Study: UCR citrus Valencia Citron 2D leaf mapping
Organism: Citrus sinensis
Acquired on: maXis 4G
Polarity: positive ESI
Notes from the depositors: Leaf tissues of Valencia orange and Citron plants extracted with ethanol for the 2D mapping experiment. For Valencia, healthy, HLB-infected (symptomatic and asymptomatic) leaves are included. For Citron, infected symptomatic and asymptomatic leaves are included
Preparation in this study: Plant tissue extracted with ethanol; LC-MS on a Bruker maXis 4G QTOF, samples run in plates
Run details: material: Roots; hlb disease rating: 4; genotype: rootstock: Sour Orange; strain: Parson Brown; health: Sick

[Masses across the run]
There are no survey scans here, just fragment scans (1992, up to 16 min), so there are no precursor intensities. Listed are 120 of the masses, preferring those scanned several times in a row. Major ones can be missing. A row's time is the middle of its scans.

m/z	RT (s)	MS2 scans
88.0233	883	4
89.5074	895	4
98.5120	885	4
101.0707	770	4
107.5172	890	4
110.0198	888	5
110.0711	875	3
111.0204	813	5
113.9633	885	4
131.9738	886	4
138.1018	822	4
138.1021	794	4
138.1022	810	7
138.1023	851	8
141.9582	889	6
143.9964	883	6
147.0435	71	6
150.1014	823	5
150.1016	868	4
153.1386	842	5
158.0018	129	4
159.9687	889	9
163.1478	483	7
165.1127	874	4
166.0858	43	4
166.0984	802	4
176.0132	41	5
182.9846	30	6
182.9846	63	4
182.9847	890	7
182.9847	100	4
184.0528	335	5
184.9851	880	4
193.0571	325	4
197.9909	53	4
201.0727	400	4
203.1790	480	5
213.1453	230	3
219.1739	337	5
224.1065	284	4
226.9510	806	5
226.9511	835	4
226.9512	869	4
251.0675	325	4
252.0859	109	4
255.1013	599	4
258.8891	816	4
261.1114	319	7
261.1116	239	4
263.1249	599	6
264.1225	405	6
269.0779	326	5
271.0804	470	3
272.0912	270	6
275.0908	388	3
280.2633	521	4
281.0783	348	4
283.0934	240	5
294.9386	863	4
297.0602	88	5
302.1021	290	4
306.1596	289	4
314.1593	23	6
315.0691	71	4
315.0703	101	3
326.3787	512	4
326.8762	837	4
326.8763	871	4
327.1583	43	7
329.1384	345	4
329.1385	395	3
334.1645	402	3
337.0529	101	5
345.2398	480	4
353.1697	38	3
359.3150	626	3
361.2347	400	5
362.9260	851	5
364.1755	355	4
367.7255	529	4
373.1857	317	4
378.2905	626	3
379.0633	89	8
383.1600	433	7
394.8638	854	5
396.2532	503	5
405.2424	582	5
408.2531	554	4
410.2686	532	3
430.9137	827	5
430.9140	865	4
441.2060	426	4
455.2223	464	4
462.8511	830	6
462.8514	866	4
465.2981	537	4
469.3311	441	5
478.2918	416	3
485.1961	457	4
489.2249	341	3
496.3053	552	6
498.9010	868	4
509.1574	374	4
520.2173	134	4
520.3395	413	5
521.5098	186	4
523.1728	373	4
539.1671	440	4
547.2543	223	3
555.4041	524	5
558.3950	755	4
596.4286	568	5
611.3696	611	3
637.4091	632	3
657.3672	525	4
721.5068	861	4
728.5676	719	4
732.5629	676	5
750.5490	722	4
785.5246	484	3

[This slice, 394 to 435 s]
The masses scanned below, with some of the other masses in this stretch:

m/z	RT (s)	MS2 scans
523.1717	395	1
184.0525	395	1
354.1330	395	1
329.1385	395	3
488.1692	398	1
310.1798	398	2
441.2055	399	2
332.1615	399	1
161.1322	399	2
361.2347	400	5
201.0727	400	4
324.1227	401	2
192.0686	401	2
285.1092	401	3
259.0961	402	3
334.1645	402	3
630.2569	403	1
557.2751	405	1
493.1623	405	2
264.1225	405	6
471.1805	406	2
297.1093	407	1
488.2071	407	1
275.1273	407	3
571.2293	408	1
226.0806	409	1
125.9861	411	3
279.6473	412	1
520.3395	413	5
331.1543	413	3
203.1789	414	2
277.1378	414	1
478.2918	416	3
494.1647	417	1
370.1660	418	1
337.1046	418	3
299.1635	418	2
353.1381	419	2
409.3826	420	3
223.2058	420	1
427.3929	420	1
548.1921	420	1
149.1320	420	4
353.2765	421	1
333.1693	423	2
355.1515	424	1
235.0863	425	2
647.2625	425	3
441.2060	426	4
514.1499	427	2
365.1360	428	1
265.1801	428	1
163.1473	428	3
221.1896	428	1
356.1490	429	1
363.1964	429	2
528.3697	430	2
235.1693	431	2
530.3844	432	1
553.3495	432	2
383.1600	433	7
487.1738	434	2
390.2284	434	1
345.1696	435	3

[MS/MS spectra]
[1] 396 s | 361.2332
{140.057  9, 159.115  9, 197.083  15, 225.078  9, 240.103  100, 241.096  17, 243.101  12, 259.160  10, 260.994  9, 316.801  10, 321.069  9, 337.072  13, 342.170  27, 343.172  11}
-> Ion formula probably C20H34NaO4+. A better scan would help confirm this. Some main peaks are unassigned, so the spectrum may be mixed.

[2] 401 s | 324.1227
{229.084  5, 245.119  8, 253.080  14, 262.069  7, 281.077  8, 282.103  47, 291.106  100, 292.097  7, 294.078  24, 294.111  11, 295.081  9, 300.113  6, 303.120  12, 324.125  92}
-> Losses from the precursor: CH2O to 294.111. Ion formula probably C19H18NO4+. A better scan would help confirm this. Some main peaks are unassigned, so the spectrum may be mixed.

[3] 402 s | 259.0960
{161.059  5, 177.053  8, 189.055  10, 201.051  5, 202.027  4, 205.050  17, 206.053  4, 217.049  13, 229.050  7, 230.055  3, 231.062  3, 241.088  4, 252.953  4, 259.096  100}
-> Losses from the precursor: C3H6 to 217.049. Assigned ions: 217.049 C12H9O4+, 205.050 C11H9O4+. Likely formula C15H14O4 ([M+H]+, ion C15H15O4+).

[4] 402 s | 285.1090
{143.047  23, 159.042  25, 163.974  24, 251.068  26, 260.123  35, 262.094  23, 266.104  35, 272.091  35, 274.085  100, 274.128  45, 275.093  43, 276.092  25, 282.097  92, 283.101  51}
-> Ion formula probably C15H18NaO4+. A better scan would help confirm this. Some main peaks are unassigned, so the spectrum may be mixed.

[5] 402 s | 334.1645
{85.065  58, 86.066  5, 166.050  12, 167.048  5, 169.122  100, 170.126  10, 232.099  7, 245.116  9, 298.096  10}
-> Ion formula probably C18H24NO5+. A better scan would help confirm this.

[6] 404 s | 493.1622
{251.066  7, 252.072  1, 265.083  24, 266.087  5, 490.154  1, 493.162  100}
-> Likely formula C29H26O6 ([M+Na]+, ion C29H26NaO6+). Class: Coumarins and derivatives.

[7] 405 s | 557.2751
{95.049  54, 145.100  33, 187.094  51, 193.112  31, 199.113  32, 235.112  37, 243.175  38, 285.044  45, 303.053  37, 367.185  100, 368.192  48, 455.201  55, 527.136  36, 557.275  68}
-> Ion formula probably C29H42NaO9+. A better scan would help confirm this.
Ranked candidates for C29H42O9 [M+Na]+:
  esculentin B, C=CC(C)=CCC1(C)C(C)C(O)C(O)C23C(=CC(OC(=O)CC(C)C)CC12)C(OC(C)=O)OC3OC(C)=O 0.10
  none of these 0.90

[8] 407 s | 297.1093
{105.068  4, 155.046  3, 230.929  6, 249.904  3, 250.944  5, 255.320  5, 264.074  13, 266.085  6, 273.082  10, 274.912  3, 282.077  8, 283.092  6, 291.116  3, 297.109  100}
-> Ion formula C16H18NaO4+; adduct and structure open. This ion alone may not settle the call.

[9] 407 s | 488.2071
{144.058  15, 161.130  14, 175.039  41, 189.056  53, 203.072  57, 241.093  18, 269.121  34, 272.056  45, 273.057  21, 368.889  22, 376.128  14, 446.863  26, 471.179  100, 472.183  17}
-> Appears at about the same time as scan 6, and together they fit one molecule, C29H26O6, as [M+Na]+ there and [M+NH4]+ here. That would make the ion C29H30NO6+.

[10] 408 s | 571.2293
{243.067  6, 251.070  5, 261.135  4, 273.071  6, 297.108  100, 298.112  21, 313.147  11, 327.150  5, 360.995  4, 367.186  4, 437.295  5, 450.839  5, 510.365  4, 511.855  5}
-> Likely formula C16H18O4 ([2M+Na]+, ion C32H36NaO8+). This ion alone may not settle the call.

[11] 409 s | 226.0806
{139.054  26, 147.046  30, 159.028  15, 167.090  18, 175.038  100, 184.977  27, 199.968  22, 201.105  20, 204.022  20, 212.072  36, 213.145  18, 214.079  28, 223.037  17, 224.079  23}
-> No confident formula. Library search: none.

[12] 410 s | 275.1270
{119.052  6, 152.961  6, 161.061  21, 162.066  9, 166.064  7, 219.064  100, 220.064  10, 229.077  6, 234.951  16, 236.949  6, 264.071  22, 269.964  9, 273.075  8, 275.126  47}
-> Elutes with scan 10, and together they fit one molecule, C16H18O4, as [2M+Na]+ there and [M+H]+ here. So this ion is probably C16H19O4+.
Ranked candidates for C16H18O4 [M+H]+:
  Coumurrayin, COc1cc(OC)c2ccc(=O)oc2c1CC=C(C)C 0.11
  none of these 0.89

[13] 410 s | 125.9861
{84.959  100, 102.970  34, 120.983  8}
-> Likely calcium adduct ion: CaC3H4NO2+.

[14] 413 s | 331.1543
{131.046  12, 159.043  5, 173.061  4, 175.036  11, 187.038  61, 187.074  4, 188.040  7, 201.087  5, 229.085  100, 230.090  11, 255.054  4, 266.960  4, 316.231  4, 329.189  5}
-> Likely formula C19H22O5 ([M+H]+, ion C19H23O5+). A better scan would help confirm this.
Ranked candidates for C19H22O5 [M+H]+:
  columbianetin isovalerate, CC(C)CC(=O)OC(C)(C)C1Cc2c(ccc3ccc(=O)oc23)O1 0.12
  CCC(C)C(=O)OC(C)(C)C1Cc2c(ccc3ccc(=O)oc23)O1 0.04
  none of these 0.84

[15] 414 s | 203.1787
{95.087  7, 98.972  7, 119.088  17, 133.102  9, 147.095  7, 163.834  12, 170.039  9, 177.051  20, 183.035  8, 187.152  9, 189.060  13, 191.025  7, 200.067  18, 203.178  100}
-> Ion formula C15H23+; adduct and structure open. A better scan would help confirm this.

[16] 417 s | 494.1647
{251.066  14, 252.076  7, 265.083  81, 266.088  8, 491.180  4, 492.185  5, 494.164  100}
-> Ion formula probably C29H26NaO6+. What was isolated is the M+1 isotope of that ion.

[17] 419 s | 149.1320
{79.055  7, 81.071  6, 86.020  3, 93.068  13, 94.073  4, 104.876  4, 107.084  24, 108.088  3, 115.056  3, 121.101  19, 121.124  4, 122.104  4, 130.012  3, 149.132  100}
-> Losses from the precursor: C2H4 to 121.101, C3H6 to 107.084, C4H8 to 93.068. Ion formula C11H17+; adduct and structure open. A better scan would help confirm this.

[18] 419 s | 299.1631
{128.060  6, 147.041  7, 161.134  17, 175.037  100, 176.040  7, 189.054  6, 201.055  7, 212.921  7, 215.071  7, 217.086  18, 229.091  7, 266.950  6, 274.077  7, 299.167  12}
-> Peaks explained: 217.086 C13H13O3+, 215.071 C13H11O3+, 201.055 C12H9O3+, 189.054 C11H9O3+. Ion formula C19H23O3+; adduct and structure open. Some main peaks are unassigned, so the spectrum may be mixed.

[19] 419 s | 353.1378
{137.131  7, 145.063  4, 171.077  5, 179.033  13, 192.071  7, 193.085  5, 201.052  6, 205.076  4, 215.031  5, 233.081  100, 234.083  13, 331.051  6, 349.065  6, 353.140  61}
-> Fragment formulas: 233.081 C13H13O4+, 179.033 C9H7O4+. Likely formula C21H20O5 ([M+H]+, ion C21H21O5+).
Ranked candidates:
  Cc1c(O)c2c(c(C(=O)C=Cc3ccc(O)cc3)c1O)OC(C)(C)C=C2 as [M+H]+ 0.20
  xanthohumol D, C=C(C)C(O)Cc1c(O)cc(OC)c(C(=O)C=Cc2ccc(O)cc2)c1O as [M+H-H2O]+ 0.03
  none of these 0.77

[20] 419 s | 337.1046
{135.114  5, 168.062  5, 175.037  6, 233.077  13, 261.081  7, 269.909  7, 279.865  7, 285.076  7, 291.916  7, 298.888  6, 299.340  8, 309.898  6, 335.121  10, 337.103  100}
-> Ion formula probably C20H17O5+. A better scan would help confirm this.

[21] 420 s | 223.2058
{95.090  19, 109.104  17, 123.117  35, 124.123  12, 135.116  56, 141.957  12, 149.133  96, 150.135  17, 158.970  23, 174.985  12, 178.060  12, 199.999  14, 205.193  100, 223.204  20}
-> Ion formula C15H27O+; adduct and structure open. A better scan would help confirm this.
Ranked candidates for C15H26O [M+H]+:
  Bisabolol, CC(C)=CCCC(C)(O)C1CC=C(C)CC1 0.13
  nerolidol, C=CC(C)(O)CCC=C(C)CCC=C(C)C 0.08
  none of these 0.79

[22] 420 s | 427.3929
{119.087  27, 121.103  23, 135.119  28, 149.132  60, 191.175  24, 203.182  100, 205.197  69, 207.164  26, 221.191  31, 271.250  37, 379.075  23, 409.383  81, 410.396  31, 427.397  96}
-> Losses from the precursor: H2O to 409.383. No confident formula. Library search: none.

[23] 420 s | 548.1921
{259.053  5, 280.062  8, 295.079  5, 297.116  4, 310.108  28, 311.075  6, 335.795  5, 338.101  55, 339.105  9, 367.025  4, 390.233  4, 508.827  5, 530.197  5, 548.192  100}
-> Likely formula C30H29NO9 ([M+H]+, ion C30H30NO9+). A better scan would help confirm this.
Ranked candidates for C30H29NO9 [M+H]+:
  COc1cc(C2Oc3ccc4c(=O)c5c(O)cc6c(c5n(C)c4c3OC2CO)C=CC(C)(C)O6)cc(OC)c1O 0.26
  none of these 0.74

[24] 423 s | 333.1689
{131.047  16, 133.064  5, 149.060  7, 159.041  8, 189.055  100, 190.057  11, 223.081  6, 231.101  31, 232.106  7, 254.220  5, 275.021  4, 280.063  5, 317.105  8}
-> Ion formula probably C19H25O5+. This ion alone may not settle the call.

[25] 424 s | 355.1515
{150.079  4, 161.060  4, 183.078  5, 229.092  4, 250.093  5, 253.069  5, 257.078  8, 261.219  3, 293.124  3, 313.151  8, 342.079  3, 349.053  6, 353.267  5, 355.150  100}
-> Ion formula C19H24NaO5+; adduct and structure open. This ion alone may not settle the call.

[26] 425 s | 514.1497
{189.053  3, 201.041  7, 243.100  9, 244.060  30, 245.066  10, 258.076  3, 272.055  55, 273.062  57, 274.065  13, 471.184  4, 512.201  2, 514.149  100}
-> Peaks explained: 272.055 C14H10NO5+, 244.060 C13H10NO4+. Ion formula probably C29H24NO8+.
Ranked candidates for C29H23NO8 [M+H]+:
  COc1ccc2ccc(=O)oc2c1C=CC1(C)COc2c(ccc3c(=O)c4c(O)cc(O)cc4n(C)c23)O1 (in silico) 0.12
  none of these 0.88

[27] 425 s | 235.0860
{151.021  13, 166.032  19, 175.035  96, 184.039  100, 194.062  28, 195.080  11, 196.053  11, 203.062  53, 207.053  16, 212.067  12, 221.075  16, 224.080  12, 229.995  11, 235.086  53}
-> Losses from the precursor: C2H4 to 207.053. No confident formula. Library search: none.

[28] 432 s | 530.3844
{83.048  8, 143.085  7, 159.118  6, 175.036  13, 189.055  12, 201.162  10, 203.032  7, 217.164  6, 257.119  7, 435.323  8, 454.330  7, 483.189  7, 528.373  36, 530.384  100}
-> Ion formula probably C32H52NO5+.

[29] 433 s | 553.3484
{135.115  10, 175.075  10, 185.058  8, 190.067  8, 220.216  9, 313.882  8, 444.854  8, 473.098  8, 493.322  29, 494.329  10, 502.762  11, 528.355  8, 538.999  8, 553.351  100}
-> Losses from the precursor: C2H4O2 to 493.322. Ion formula probably C32H50NaO6+. A better scan would help confirm this.

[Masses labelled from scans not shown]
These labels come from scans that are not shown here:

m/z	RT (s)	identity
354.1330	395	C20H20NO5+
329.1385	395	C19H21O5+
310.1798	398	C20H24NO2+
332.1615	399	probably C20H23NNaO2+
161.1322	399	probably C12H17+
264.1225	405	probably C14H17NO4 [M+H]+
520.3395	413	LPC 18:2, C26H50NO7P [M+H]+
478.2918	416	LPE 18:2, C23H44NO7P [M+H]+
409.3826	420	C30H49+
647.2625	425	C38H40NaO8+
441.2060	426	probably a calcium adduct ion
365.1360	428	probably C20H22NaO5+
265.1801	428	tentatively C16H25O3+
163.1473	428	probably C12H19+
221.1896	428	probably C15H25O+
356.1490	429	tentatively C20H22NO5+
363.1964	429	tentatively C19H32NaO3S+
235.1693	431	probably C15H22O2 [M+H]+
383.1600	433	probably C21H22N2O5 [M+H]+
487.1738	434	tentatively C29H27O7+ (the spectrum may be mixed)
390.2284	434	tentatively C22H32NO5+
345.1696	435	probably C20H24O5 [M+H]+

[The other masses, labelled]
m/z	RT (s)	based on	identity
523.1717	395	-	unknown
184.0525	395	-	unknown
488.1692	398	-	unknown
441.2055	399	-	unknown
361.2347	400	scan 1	tentatively C20H34NaO4+ (the spectrum may be mixed)
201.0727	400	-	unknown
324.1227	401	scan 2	tentatively C19H18NO4+ (the spectrum may be mixed)
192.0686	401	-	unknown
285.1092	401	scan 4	tentatively C15H18NaO4+ (the spectrum may be mixed)
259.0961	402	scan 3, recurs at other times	probably C15H14O4 [M+H]+ (perhaps background, or a peak's tail)
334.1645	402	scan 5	tentatively C18H24NO5+
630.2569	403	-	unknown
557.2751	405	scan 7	tentatively C29H42NaO9+
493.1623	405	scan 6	probably C29H26O6 [M+Na]+
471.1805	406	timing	probably [M+H]+ of the molecule that gives 493.1623 (C29H26O6)
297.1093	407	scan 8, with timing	probably [M+Na]+ of the molecule that gives 275.1273 (C16H18O4)
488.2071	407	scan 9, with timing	probably [M+NH4]+ of the molecule that gives 493.1623 (C29H26O6)
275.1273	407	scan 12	probably C16H18O4 [M+H]+
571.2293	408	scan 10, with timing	probably [2M+Na]+ of the molecule that gives 275.1273 (C16H18O4)
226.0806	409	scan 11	unknown
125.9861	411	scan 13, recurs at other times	probably a calcium adduct ion (perhaps background, or a peak's tail)
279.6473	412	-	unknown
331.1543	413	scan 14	probably C19H22O5 [M+H]+
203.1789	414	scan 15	probably C15H23+
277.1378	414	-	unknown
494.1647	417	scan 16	perhaps an isotope peak of C29H26NaO6+
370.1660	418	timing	probably [M+NH4]+ of the molecule that gives 353.1381 (C21H20O5)
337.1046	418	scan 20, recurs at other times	tentatively C20H17O5+ (perhaps background, or a peak's tail)
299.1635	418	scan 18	probably C19H23O3+ (the spectrum may be mixed)
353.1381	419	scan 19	probably C21H20O5 [M+H]+
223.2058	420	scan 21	probably C15H27O+
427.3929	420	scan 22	unknown
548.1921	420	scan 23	probably C30H29NO9 [M+H]+
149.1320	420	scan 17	probably C11H17+
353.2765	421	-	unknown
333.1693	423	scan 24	tentatively C19H25O5+
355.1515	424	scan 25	probably C19H24NaO5+
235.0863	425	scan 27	unknown
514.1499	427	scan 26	tentatively C29H24NO8+
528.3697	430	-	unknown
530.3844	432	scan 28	tentatively C32H52NO5+
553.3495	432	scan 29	tentatively C32H50NaO6+

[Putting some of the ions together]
- At 405 s, 3 masses probably come from one molecule, C29H26O6: 493.1623 [M+Na]+, 471.1805 [M+H]+ and 488.2071 [M+NH4]+.
- At 407 s, 3 masses probably come from one molecule, C16H18O4: 275.1273 [M+H]+, 297.1093 [M+Na]+ and 571.2293 [2M+Na]+.
- At 419 s, 2 masses probably come from one molecule, C21H20O5: 353.1381 [M+H]+ and 370.1660 [M+NH4]+.